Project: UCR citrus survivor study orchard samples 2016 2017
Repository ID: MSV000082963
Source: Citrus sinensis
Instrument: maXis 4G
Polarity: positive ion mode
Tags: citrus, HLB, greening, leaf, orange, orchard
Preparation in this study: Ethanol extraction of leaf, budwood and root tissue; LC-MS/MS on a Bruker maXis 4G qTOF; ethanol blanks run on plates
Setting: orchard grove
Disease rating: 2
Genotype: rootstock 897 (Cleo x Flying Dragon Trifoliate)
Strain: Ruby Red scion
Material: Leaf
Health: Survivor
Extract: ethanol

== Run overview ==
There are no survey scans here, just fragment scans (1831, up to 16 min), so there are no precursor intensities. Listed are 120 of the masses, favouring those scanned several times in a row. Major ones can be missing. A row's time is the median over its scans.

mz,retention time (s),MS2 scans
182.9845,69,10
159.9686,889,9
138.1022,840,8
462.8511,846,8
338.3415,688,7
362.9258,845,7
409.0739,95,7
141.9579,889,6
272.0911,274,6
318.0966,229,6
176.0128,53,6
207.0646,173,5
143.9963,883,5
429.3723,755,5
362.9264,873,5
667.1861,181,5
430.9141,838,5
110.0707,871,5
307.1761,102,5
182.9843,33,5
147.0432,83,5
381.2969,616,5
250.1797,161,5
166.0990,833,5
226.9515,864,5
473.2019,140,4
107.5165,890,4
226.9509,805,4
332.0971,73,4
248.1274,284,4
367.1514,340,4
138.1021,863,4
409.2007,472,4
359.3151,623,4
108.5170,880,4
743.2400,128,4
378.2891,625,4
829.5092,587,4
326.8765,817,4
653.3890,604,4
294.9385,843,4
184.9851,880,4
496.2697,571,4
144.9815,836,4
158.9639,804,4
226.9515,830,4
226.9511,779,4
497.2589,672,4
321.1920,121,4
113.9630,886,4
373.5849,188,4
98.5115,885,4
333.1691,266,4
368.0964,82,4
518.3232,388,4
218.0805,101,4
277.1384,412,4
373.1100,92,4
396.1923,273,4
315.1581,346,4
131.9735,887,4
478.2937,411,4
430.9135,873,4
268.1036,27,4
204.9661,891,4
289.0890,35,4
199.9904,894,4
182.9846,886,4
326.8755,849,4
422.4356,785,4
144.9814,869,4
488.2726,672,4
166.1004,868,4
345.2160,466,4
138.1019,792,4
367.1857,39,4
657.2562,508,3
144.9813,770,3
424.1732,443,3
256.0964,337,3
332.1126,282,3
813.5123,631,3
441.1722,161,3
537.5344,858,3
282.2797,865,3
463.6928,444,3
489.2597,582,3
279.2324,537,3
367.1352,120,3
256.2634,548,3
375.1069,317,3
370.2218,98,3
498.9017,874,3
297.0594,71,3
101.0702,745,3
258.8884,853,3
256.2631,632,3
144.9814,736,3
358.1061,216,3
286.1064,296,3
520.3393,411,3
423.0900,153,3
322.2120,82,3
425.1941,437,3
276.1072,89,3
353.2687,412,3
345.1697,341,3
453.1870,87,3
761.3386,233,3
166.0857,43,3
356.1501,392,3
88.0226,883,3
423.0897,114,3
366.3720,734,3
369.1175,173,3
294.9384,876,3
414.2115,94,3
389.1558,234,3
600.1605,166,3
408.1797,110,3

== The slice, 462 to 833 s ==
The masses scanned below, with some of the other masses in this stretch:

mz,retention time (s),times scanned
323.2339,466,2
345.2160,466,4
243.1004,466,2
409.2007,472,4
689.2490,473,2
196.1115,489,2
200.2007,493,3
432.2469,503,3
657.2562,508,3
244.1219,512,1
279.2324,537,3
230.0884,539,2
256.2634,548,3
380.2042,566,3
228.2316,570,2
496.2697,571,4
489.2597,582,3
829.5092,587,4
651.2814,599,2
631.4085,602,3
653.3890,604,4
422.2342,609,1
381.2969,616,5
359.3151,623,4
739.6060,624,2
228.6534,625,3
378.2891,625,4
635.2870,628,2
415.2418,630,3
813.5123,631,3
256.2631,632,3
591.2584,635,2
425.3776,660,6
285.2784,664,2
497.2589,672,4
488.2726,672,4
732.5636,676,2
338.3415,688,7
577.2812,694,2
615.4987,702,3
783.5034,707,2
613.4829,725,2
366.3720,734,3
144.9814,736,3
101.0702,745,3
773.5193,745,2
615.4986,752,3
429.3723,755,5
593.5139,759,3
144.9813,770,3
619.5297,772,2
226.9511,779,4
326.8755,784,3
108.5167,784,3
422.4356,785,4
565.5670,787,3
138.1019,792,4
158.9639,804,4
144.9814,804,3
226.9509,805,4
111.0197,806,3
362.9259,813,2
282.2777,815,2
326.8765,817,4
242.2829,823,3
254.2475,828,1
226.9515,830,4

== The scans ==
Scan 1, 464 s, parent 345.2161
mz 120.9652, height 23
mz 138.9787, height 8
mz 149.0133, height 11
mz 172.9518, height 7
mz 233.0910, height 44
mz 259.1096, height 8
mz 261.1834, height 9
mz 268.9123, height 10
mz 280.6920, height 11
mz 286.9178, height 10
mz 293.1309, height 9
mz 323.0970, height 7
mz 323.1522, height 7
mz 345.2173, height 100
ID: The ion is C16H35NaO4P+. A better scan would help confirm this.

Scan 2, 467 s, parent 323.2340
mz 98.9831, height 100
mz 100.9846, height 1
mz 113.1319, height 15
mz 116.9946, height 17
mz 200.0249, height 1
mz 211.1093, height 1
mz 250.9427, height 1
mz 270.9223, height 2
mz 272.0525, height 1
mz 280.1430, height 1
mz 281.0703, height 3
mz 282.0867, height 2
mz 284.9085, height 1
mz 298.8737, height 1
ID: Likely formula C16H35O4P ([M+H]+, ion C16H36O4P+). Likely class: Organic phosphoric acids and derivatives. A better scan would help confirm this.
Ranked candidates for C16H35O4P [M+H]+:
- Bis(2-ethylhexyl) phosphate, CCCCC(CC)COP(=O)(O)OCC(CC)CCCC: 29%
- other: 71%
Peak formulas, by exact mass:
- 113.1319 C8H17+
- 98.9831 H4O4P+

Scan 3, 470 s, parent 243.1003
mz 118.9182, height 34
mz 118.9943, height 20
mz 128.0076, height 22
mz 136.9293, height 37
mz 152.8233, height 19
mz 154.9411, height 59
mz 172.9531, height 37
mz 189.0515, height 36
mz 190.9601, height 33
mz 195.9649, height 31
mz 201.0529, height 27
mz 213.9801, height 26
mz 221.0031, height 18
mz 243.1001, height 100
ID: The ion is C15H15O3+. A better scan would help confirm this. Some main peaks are unassigned, so the spectrum may be mixed.

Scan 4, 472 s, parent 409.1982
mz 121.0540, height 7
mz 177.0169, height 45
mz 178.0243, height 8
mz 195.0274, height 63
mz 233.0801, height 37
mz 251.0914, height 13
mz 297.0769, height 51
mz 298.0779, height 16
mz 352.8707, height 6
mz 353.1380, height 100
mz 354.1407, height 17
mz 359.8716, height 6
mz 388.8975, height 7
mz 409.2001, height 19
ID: [M+H]+ of C25H28O5; best candidate, uncertain: 6,8-Diprenylnaringenin, CC(C)=CCc1c(O)c(CC=C(C)C)c2c(c1O)C(=O)CC(c1ccc(O)cc1)O2. Likely class: Flavonoids.
Ranked candidates for C25H28O5 [M+H]+:
- 6,8-Diprenylnaringenin, CC(C)=CCc1c(O)c(CC=C(C)C)c2c(c1O)C(=O)CC(c1ccc(O)cc1)O2: 69%
- CC(C)=CCc1c(O)c(CC=C(C)C)c2c(c1O)C(=O)C(c1ccc(O)cc1)CO2: 6%
- other: 25%
Peak formulas, by exact mass:
- 409.2001 C25H29O5+ precursor
- 353.1380 C21H21O5+
- 297.0769 C17H13O5+
- 251.0914 C13H15O5+
- 233.0801 C13H13O4+
- 195.0274 C9H7O5+
- 177.0169 C9H5O4+

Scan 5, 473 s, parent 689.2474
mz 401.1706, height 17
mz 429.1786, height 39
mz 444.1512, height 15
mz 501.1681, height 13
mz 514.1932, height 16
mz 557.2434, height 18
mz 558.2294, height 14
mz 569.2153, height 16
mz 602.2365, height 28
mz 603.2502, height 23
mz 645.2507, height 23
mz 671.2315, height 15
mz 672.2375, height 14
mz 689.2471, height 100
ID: Neutral losses: C3H2O3 to 603.2502. Formula candidates: C38H38N2NaO9+ 0.28. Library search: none.

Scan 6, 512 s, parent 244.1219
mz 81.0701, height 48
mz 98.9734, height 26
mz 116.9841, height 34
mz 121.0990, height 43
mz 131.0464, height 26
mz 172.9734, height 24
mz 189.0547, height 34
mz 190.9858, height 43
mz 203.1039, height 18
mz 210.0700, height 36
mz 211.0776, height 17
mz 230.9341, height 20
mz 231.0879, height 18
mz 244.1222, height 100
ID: Small ions: 81.0701 C6H9+. No confident formula. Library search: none.

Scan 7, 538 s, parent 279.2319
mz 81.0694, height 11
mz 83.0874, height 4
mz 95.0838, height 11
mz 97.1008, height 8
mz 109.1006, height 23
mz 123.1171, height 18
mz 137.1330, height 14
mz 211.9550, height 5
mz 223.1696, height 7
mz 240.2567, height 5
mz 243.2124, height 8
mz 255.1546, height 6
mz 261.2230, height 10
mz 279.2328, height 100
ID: The ion is C18H31O2+.
Peak formulas, by exact mass:
- 279.2328 C18H31O2+ precursor
- 261.2230 C18H29O+
- 243.2124 C18H27+
- 223.1696 C14H23O2+
- 137.1330 C10H17+
- 123.1171 C9H15+
- 109.1006 C8H13+
- 97.1008 C7H13+
- 81.0694 C6H9+

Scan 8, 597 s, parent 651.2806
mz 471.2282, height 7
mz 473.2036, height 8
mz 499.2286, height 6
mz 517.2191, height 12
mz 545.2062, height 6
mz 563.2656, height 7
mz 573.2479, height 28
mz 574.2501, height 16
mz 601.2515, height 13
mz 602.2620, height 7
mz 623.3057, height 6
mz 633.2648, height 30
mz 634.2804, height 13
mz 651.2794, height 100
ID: Ion formula probably C37H39N4O7+.
Peak formulas, by exact mass:
- 651.2794 C37H39N4O7+ precursor
- 633.2648 C37H37N4O6+
- 574.2501 C32H36N3O7+
- 573.2479 C35H33N4O4+
- 563.2656 C34H35N4O4+
- 499.2286 C35H31O3+

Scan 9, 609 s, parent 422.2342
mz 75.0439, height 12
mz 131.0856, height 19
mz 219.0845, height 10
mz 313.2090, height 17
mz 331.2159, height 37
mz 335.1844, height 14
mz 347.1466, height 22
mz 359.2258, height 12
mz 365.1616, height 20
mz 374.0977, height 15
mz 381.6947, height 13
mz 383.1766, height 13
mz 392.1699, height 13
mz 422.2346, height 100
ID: Small ions: 131.0856 C10H11+, 75.0439 C3H7O2+. No confident formula. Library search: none.

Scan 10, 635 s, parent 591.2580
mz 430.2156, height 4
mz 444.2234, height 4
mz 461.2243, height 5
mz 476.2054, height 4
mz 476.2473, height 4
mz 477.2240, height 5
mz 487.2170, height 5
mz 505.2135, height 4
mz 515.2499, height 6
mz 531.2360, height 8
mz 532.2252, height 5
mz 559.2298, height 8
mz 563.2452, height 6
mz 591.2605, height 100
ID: Neutral losses: CH4O to 559.2298, C2H4O2 to 531.2360. No confident formula. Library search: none.

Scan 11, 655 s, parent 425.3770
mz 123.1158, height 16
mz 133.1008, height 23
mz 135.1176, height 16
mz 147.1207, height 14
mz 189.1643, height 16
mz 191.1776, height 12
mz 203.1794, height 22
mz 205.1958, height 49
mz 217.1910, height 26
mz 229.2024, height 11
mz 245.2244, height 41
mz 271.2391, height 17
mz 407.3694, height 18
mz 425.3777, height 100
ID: The ion is C30H49O+.
Peak formulas, by exact mass:
- 425.3777 C30H49O+ precursor
- 407.3694 C30H47+
- 245.2244 C18H29+
- 205.1958 C15H25+
- 203.1794 C15H23+
- 191.1776 C14H23+
- 189.1643 C14H21+
- 135.1176 C10H15+
- 133.1008 C10H13+
- 123.1158 C9H15+

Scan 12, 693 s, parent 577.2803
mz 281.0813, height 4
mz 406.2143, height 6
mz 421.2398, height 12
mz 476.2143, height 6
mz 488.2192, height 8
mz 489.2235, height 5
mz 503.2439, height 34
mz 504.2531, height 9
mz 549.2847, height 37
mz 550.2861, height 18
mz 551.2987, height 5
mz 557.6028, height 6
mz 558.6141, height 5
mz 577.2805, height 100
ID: Neutral losses: CO to 549.2847. No confident formula. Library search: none.

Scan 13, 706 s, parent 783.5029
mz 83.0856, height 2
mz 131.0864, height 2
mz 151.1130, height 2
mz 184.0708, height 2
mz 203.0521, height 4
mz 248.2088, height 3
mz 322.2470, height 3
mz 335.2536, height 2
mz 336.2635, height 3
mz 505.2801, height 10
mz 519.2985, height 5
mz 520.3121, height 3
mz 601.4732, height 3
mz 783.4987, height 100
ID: Small ions: 151.1130 C10H15O+, 131.0864 C10H11+, 83.0856 C6H11+. No confident formula. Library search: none.

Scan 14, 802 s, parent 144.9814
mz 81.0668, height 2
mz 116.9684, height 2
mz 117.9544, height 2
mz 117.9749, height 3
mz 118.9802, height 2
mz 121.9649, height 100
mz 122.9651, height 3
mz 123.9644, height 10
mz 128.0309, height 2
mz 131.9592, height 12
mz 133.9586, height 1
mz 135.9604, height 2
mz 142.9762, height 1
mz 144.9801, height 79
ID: Likely inorganic or metal-containing ion.

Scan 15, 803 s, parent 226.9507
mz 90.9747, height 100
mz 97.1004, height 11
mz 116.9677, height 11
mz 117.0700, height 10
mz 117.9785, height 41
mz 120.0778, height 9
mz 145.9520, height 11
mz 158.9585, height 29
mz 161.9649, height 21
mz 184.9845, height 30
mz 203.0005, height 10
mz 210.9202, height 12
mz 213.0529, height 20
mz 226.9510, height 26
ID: Likely salt cluster ion.

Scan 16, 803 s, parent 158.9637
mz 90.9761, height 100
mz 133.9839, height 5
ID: Likely salt cluster ion. A better scan would help confirm this.

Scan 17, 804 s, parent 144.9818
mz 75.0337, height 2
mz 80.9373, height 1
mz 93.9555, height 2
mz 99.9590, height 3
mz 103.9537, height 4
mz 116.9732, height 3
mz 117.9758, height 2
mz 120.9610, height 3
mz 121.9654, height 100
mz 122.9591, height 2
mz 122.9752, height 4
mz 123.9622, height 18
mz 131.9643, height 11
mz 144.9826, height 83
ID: Likely inorganic or metal-containing ion.

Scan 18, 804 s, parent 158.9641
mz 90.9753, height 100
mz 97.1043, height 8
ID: Likely salt cluster ion. A better scan would help confirm this.

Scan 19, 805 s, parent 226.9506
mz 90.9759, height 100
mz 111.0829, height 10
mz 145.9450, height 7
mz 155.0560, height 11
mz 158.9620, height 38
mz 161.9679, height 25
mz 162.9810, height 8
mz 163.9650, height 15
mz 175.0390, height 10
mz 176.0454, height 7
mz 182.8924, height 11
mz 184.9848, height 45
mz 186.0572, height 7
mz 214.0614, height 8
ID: Likely salt cluster ion.

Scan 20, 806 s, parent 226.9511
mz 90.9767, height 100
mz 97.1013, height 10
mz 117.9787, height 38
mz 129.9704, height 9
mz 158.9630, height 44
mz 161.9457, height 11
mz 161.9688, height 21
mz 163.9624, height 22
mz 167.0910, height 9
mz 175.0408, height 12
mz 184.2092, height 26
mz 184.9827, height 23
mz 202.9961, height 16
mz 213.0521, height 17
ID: Likely salt cluster ion. A better scan would help confirm this.

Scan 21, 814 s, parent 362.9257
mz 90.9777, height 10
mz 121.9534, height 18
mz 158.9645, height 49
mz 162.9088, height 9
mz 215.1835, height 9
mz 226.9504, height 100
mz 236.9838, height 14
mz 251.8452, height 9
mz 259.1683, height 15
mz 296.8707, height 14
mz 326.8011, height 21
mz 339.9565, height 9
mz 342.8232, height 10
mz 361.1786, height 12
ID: Likely salt cluster ion. A better scan would help confirm this.

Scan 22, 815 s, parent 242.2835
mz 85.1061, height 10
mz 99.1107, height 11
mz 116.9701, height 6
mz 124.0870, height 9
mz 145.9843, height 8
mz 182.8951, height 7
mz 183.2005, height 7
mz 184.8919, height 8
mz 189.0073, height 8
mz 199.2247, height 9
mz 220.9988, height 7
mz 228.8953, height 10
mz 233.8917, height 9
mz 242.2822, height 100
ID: The ion is C16H36N+. A better scan would help confirm this.

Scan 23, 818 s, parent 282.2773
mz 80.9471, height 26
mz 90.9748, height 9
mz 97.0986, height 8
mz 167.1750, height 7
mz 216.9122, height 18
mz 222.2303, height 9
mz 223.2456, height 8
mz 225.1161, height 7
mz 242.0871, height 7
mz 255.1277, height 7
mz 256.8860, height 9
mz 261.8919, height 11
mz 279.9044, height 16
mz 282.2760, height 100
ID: Ion formula probably C18H36NO+. A better scan would help confirm this.

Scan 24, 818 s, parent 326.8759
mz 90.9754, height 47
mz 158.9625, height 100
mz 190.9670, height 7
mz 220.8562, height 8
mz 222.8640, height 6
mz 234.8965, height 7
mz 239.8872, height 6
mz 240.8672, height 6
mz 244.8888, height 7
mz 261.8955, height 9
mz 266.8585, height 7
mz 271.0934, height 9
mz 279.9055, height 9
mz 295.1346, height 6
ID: Likely inorganic or metal-containing ion. A better scan would help confirm this.

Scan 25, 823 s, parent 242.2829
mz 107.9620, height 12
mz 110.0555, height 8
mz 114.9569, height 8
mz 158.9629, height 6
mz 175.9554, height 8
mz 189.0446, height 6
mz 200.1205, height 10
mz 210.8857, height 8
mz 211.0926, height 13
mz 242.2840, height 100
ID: Ion formula probably C16H36N+. A better scan would help confirm this.

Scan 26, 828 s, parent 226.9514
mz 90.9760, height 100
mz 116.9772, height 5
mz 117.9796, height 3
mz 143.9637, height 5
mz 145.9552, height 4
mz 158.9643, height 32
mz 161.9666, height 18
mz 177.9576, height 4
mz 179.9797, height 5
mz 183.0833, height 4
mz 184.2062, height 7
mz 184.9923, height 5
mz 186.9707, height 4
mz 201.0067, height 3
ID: Likely salt cluster ion.

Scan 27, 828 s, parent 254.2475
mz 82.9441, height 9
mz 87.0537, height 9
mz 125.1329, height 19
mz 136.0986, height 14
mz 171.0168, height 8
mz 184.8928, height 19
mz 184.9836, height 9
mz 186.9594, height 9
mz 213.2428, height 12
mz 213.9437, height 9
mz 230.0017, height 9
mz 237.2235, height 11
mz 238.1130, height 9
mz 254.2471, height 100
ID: Ion formula probably C16H32NO+.

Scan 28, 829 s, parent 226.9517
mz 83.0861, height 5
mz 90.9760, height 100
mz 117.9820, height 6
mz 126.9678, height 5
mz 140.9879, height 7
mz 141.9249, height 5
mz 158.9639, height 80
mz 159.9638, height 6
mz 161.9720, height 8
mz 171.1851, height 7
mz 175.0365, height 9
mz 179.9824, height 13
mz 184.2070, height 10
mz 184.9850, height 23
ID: Likely salt cluster ion.

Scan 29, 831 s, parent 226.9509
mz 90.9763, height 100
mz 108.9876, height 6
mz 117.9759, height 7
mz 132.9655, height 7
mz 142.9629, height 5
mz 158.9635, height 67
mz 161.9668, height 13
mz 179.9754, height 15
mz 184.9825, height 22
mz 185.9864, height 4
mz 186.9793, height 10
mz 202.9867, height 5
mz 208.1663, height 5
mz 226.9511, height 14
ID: Likely salt cluster ion.

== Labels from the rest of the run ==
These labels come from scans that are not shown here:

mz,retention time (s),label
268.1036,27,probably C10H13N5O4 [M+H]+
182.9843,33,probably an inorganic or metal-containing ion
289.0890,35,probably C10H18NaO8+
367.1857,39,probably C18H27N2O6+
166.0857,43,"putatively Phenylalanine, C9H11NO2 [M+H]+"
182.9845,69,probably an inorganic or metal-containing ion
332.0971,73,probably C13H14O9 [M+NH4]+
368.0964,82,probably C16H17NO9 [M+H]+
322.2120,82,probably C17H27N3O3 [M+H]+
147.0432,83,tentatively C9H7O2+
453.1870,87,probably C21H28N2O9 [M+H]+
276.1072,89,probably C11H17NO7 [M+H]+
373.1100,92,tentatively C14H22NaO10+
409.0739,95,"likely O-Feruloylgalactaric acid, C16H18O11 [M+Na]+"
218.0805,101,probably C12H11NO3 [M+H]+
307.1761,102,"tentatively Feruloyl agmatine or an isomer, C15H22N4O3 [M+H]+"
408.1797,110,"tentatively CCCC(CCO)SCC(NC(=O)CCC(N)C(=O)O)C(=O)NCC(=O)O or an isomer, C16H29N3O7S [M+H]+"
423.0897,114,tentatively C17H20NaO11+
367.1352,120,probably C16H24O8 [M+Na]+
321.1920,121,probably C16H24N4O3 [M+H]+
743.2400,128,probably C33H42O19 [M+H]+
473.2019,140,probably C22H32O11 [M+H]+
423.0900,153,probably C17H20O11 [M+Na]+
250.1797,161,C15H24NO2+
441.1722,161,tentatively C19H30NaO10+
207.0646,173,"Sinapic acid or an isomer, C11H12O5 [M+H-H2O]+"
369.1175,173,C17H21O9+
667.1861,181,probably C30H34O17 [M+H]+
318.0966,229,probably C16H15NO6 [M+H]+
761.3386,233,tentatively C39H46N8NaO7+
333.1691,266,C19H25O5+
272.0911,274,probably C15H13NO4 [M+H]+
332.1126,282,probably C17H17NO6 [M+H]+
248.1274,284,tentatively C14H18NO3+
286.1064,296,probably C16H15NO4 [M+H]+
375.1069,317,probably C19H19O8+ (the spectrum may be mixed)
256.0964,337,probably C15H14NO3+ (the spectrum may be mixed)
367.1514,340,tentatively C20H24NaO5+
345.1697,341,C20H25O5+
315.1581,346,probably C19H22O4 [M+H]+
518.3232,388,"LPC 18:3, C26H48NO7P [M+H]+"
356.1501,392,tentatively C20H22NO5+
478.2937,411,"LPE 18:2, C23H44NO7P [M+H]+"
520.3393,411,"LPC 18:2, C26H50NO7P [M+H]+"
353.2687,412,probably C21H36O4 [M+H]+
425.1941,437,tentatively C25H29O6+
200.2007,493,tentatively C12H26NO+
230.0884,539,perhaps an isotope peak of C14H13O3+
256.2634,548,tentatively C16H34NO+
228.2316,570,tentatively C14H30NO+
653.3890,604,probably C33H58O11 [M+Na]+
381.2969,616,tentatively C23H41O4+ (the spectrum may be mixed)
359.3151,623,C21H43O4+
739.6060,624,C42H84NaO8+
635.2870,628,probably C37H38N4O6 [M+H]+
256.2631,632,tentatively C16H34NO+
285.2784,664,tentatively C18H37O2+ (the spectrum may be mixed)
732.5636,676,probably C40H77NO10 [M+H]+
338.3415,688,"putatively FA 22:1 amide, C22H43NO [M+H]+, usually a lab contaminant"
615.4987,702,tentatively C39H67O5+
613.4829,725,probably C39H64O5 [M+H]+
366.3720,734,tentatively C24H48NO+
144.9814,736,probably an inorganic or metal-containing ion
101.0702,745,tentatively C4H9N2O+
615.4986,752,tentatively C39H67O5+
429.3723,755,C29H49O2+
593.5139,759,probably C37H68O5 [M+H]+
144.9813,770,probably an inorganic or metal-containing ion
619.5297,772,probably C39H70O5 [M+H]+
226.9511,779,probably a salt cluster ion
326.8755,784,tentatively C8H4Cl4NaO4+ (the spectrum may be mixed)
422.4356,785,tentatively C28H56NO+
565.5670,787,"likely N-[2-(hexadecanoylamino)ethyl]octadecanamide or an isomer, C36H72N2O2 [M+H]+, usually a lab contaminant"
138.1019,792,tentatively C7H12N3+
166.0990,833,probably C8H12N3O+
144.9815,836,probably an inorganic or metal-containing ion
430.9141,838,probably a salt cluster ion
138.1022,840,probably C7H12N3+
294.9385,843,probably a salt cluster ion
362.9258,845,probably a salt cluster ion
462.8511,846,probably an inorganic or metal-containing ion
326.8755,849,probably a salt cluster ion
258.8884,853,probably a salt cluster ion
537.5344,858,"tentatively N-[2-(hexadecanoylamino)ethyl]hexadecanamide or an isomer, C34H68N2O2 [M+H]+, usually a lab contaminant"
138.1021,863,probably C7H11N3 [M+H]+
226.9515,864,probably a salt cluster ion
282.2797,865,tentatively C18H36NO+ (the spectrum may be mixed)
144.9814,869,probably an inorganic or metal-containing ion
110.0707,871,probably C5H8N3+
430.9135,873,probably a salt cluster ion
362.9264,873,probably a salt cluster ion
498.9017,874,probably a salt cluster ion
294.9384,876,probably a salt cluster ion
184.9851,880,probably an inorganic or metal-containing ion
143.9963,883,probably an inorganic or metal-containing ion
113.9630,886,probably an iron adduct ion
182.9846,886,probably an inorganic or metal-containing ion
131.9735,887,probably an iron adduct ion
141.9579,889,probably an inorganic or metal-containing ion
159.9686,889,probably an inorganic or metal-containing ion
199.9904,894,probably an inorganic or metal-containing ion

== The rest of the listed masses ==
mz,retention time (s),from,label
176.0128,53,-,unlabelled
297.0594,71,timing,probably [M+H-H2O]+ of the molecule that gives 332.0971 (C13H14O9)
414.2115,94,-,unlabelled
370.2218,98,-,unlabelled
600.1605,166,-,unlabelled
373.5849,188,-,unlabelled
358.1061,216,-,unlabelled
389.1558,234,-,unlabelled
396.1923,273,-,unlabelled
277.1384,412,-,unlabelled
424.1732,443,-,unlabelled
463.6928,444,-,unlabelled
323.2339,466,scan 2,probably C16H35O4P [M+H]+
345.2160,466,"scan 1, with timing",probably [M+Na]+ of the molecule that gives 323.2339 (C16H35O4P)
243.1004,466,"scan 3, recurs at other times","probably C15H15O3+ (the spectrum may be mixed) (perhaps background, or a peak's tail)"
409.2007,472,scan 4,"tentatively 6,8-Diprenylnaringenin, C25H28O5 [M+H]+"
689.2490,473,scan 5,unlabelled
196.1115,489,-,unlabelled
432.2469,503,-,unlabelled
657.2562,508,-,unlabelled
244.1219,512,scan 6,unlabelled
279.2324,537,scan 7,C18H31O2+
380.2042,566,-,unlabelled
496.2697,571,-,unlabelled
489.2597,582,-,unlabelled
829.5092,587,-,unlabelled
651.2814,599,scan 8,tentatively C37H39N4O7+
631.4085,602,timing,probably [M+H]+ of the molecule that gives 653.3890 (C33H58O11)
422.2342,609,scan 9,unlabelled
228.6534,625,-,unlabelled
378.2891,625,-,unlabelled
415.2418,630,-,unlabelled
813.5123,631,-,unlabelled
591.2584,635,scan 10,unlabelled
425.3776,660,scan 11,C30H49O+
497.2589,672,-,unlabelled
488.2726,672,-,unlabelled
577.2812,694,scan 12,unlabelled
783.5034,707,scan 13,unlabelled
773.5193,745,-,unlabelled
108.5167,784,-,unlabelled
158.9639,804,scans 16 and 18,probably a salt cluster ion
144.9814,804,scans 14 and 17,probably an inorganic or metal-containing ion
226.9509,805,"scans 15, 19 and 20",probably a salt cluster ion
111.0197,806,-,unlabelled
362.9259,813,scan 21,probably a salt cluster ion
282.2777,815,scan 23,tentatively C18H36NO+
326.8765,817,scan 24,probably an inorganic or metal-containing ion
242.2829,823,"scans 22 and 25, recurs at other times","probably C16H36N+ (perhaps background, or a peak's tail)"
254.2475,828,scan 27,tentatively C16H32NO+
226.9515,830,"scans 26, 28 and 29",probably a salt cluster ion
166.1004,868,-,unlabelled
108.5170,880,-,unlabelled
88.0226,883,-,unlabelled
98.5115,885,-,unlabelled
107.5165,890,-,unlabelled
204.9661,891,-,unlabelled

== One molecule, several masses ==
- At 73 s, 2 masses probably come from one molecule, C13H14O9: 332.0971 [M+NH4]+ and 297.0594 [M+H-H2O]+.
- At 466 s, 2 masses probably come from one molecule, C16H35O4P: 323.2339 [M+H]+ and 345.2160 [M+Na]+.
- At 604 s, 2 masses probably come from one molecule, C33H58O11: 653.3890 [M+Na]+ and 631.4085 [M+H]+.